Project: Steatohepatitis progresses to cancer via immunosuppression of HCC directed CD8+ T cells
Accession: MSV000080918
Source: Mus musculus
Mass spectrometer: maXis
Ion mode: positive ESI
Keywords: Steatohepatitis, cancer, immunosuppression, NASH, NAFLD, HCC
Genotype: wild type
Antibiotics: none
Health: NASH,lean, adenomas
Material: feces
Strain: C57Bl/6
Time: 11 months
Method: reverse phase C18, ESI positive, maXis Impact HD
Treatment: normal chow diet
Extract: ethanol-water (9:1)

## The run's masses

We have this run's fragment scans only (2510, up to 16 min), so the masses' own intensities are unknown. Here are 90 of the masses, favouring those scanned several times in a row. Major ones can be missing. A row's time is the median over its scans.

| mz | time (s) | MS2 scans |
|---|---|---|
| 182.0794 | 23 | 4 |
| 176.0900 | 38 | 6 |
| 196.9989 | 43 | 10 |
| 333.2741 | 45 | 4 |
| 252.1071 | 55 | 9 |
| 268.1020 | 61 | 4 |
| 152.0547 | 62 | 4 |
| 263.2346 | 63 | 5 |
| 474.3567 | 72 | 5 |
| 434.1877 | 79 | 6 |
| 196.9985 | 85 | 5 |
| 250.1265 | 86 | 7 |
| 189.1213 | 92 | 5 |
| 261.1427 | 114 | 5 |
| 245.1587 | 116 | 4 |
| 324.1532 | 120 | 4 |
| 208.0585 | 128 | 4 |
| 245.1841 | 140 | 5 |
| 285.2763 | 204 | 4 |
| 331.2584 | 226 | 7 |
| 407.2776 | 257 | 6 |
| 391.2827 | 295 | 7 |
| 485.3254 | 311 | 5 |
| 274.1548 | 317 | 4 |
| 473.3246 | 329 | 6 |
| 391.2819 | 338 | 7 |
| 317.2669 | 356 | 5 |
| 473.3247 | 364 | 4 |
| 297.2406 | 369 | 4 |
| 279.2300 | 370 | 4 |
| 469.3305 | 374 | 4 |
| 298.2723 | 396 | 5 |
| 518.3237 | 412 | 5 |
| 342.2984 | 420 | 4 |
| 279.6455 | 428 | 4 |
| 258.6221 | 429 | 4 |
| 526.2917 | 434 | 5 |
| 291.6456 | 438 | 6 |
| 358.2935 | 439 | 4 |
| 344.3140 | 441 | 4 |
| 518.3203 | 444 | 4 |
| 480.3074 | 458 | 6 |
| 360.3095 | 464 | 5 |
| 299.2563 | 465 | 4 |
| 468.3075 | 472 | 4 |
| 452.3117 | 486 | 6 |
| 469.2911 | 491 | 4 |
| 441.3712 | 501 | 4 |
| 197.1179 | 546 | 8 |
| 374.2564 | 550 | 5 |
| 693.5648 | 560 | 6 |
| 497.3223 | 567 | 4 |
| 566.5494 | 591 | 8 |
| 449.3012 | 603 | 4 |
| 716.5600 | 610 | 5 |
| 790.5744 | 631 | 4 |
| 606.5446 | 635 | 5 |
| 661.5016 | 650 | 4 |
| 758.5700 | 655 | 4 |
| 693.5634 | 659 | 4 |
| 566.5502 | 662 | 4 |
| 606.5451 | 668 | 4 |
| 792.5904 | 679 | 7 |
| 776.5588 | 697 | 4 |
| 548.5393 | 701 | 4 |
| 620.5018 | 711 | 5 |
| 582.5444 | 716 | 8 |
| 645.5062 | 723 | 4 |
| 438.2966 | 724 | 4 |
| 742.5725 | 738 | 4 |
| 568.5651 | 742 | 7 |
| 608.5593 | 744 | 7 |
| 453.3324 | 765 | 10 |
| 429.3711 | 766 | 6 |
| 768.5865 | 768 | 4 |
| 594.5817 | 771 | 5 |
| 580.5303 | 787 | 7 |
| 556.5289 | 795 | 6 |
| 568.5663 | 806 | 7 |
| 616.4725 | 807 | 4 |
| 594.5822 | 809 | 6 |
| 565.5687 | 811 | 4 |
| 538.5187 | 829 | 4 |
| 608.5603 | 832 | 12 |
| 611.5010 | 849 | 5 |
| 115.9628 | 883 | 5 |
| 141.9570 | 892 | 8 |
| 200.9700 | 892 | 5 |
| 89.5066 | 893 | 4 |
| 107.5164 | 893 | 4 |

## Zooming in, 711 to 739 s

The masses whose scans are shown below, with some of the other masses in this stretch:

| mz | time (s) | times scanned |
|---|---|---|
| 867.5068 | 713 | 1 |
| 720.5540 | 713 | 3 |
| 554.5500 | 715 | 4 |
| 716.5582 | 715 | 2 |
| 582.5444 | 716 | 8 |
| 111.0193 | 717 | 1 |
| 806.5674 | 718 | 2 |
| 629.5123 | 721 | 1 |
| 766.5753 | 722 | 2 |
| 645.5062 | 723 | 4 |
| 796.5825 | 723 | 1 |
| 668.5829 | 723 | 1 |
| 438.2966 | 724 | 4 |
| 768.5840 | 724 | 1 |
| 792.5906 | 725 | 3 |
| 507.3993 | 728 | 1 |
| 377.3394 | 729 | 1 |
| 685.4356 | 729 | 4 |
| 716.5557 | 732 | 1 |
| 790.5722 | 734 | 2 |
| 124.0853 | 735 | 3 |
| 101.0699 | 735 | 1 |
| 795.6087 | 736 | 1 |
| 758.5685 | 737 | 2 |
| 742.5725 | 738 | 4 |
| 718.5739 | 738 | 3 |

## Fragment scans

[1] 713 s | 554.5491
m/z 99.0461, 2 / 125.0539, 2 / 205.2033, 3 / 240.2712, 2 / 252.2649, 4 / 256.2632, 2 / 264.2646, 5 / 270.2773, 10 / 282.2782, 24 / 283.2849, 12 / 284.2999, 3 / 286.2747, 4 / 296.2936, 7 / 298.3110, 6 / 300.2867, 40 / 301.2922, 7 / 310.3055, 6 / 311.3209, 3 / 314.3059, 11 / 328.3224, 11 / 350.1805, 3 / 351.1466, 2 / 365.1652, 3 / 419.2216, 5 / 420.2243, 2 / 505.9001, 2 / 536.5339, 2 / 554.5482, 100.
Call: Formula candidates: C35H72NO3+ 0.70. Top candidate: [M+H]+ of C35H71NO3. Under C35H72NO3+: fragments: 536.5339 C35H70NO2+, 314.3059 C19H40NO2+, 310.3055 C20H40NO+, 300.2867 C18H38NO2+, 296.2936 C19H38NO+, 282.2782 C18H36NO+, 270.2773 C17H36NO+, 264.2646 C18H34N+, 256.2632 C16H34NO+, 252.2649 C17H34N+. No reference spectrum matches.

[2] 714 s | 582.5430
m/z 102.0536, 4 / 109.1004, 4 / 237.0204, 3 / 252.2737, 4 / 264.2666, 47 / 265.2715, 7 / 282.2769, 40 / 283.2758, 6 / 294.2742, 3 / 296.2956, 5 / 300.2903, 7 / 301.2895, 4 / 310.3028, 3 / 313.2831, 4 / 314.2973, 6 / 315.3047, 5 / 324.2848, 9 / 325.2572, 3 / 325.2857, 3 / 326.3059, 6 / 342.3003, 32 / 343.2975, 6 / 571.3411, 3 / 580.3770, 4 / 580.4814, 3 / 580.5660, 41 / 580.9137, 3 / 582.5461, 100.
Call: Tentatively the lipid Cer 36:1;O3 (C36H71NO4, [M+H]+). (p = 0.60).
Peak formulas, by exact mass: 582.5461: C36H72NO4+ precursor; 342.3003: C20H40NO3+; 326.3059: C20H40NO2+; 324.2848: C20H38NO2+; 315.3047: C23H39+; 313.2831: C23H37+; 301.2895: C22H37+; 294.2742: C19H36NO+; 282.2769: C18H36NO+; 264.2666: C18H34N+; 109.1004: C8H13+; 102.0536: C4H8NO2+

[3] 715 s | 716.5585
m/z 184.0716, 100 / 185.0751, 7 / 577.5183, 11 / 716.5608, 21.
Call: Level 3: PC O-32:2 | C40H78NO7P | [M+H]+.
Peak formulas, by exact mass: 716.5608: C40H79NO7P+ precursor; 577.5183: C37H69O4+ (loss of C3H10NO3P); 184.0716: C5H15NO4P+

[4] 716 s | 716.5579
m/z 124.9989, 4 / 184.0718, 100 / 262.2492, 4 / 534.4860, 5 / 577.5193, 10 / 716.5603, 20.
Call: ether phosphatidylcholine; PC O-32:2; C40H78NO7P; [M+H]+.
Peak formulas, by exact mass: 716.5603: C40H79NO7P+ precursor; 577.5193: C37H69O4+ (loss of C3H10NO3P); 534.4860: C34H64NO3+ (loss of C6H15O4P); 262.2492: C18H32N+; 184.0718: C5H15NO4P+; 124.9989: C2H6O4P+

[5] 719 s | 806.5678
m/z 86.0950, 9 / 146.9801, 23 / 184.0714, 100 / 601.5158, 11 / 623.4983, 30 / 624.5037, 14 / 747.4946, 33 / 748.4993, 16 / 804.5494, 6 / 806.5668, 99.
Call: Likely formula C46H80NO8P ([M+H]+, ion C46H81NO8P+). (p = 0.91). Likely class: Glycerophospholipids.
Peak formulas, by exact mass: 806.5668: C46H81NO8P+ precursor; 747.4946: C43H72O8P+ (loss of C3H9N); 601.5158: C39H69O4+; 184.0714: C5H15NO4P+; 86.0950: C5H12N+

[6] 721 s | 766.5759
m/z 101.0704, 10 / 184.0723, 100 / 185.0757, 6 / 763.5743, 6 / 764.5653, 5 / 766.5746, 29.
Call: The ion is C44H81NO7P+. (p = 1.00) Likely class: Glycerophospholipids.

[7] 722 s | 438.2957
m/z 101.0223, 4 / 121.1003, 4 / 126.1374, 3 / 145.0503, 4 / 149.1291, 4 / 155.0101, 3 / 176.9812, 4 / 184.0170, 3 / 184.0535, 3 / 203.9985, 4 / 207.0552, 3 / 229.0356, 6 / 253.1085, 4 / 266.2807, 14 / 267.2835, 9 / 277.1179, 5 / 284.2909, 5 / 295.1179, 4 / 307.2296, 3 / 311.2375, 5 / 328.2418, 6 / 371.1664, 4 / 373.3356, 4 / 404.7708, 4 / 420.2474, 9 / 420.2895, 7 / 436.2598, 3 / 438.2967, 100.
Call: Tentative composition C21H45NO6P+. A better scan would help confirm this.

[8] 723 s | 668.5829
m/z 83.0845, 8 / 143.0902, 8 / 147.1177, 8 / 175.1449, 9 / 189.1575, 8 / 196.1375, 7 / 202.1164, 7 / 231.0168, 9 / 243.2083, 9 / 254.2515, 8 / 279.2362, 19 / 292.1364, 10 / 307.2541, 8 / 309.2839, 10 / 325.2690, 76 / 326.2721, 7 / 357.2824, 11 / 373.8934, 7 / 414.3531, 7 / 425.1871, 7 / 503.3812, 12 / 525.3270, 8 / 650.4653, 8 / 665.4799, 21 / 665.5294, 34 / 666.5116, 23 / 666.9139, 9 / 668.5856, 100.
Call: By mass alone: 143.0902 C5H11N4O+, 83.0845 C6H11+. No formula scored well. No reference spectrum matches.

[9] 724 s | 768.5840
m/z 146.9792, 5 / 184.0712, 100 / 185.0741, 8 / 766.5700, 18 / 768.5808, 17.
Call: Tentatively the lipid PC O-36:4 (C44H82NO7P, [M+H]+). A better scan would help confirm this. (p = 0.63).
Peak formulas, by exact mass: 768.5808: C44H83NO7P+ precursor; 184.0712: C5H15NO4P+

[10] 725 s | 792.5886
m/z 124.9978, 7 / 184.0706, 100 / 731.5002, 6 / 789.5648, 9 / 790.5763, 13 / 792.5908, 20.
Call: Likely formula C46H82NO7P ([M+H]+, ion C46H83NO7P+). (p = 0.84). Likely class: Glycerophospholipids.
Peak formulas, by exact mass: 792.5908: C46H83NO7P+ precursor; 184.0706: C5H15NO4P+; 124.9978: C2H6O4P+

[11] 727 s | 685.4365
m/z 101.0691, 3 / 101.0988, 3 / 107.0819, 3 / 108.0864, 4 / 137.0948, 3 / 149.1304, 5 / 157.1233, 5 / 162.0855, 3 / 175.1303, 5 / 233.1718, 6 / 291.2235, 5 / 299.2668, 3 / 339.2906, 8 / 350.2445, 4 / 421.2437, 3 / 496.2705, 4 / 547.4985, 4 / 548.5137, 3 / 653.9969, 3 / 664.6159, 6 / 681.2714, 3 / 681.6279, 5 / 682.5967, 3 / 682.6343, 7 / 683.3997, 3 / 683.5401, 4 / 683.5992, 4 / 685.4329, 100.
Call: Tentative composition C42H63NaO4P+. This ion alone may not settle the call.

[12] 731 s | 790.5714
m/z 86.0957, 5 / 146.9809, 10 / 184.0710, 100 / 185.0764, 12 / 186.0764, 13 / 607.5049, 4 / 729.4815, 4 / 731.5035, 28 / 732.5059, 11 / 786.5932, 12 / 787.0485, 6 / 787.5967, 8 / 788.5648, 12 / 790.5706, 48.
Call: Tentative composition C44H82NNaO7P+. (p = 0.74). Likely class: Glycerophospholipids.
Peak formulas, by exact mass: 146.9809: C2H5NaO4P+; 86.0957: C5H12N+

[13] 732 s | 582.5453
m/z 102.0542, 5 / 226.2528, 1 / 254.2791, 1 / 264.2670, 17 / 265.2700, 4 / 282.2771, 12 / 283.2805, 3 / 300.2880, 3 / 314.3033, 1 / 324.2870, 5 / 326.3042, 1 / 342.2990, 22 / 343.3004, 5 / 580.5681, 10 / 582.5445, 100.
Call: Tentatively the lipid Cer 36:1;O3 (C36H71NO4, [M+H]+). (p = 0.62).
Peak formulas, by exact mass: 582.5445: C36H72NO4+ precursor; 342.2990: C20H40NO3+; 326.3042: C20H40NO2+; 324.2870: C20H38NO2+; 314.3033: C19H40NO2+; 300.2880: C18H38NO2+; 282.2771: C18H36NO+; 264.2670: C18H34N+; 226.2528: C15H32N+; 102.0542: C4H8NO2+

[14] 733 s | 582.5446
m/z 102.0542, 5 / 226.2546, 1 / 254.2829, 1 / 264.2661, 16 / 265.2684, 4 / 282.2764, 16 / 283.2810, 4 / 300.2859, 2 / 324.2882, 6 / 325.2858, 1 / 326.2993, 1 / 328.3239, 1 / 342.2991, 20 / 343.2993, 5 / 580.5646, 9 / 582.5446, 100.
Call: Tentatively the lipid Cer 36:1;O3 (C36H71NO4, [M+H]+). (p = 0.62).
Peak formulas, by exact mass: 582.5446: C36H72NO4+ precursor; 342.2991: C20H40NO3+; 326.2993: C20H40NO2+; 324.2882: C20H38NO2+; 300.2859: C18H38NO2+; 282.2764: C18H36NO+; 264.2661: C18H34N+; 254.2829: C17H36N+; 102.0542: C4H8NO2+

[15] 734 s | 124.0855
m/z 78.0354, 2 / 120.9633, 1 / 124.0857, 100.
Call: The ion is C6H10N3+. A better scan would help confirm this.

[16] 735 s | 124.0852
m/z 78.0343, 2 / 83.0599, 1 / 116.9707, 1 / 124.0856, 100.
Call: Tentative composition C6H10N3+. (p = 0.54).
Peak formulas, by exact mass: 124.0856: C6H10N3+ precursor; 83.0599: C4H7N2+ (loss of C2H3N); 78.0343: C5H4N+ (loss of CH6N2)

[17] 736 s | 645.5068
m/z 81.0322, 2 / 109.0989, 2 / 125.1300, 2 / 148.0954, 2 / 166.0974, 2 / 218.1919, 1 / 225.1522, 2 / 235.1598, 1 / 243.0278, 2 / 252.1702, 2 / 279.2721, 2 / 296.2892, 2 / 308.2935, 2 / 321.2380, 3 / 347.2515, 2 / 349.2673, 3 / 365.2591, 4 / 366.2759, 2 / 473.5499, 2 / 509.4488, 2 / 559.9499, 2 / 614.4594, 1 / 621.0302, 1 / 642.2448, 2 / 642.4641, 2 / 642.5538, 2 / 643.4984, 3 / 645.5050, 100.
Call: Tentative composition C40H69O6+. A better scan would help confirm this.

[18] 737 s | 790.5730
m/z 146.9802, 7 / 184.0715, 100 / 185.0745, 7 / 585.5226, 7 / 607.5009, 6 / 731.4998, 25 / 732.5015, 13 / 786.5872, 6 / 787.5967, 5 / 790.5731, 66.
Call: Tentative composition C44H82NNaO7P+. (p = 0.74).
Peak formulas, by exact mass: 790.5731: C44H82NNaO7P+ precursor; 731.4998: C41H73NaO7P+ (loss of C3H9N); 146.9802: C2H5NaO4P+

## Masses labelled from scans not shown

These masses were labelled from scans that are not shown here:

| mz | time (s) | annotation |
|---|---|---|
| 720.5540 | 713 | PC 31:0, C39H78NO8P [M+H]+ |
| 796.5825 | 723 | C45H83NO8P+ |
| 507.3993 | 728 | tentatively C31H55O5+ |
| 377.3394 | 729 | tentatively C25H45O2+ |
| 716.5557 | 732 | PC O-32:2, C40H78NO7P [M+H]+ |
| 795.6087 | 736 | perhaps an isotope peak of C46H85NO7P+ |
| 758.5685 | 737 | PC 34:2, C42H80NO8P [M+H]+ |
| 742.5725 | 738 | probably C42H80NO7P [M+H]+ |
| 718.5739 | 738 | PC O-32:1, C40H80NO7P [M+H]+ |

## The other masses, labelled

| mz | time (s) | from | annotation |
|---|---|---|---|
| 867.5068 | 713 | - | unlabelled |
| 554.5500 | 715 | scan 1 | unlabelled |
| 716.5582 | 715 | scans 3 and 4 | PC O-32:2, C40H78NO7P [M+H]+ |
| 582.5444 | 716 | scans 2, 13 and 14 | tentatively Cer 36:1;O3, C36H71NO4 [M+H]+ |
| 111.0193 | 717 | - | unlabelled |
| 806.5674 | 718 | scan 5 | probably C46H80NO8P [M+H]+ |
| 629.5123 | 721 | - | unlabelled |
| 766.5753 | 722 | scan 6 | C44H81NO7P+ |
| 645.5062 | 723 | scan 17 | tentatively C40H69O6+ |
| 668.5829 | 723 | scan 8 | unlabelled |
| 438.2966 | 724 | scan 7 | tentatively C21H45NO6P+ |
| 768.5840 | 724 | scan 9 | tentatively PC O-36:4, C44H82NO7P [M+H]+ |
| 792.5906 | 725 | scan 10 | probably C46H82NO7P [M+H]+ |
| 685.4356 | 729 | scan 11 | tentatively C42H63NaO4P+ |
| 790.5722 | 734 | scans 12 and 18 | tentatively C44H82NNaO7P+ |
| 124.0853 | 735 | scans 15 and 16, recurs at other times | probably C6H10N3+ (perhaps background, or a peak's tail) |
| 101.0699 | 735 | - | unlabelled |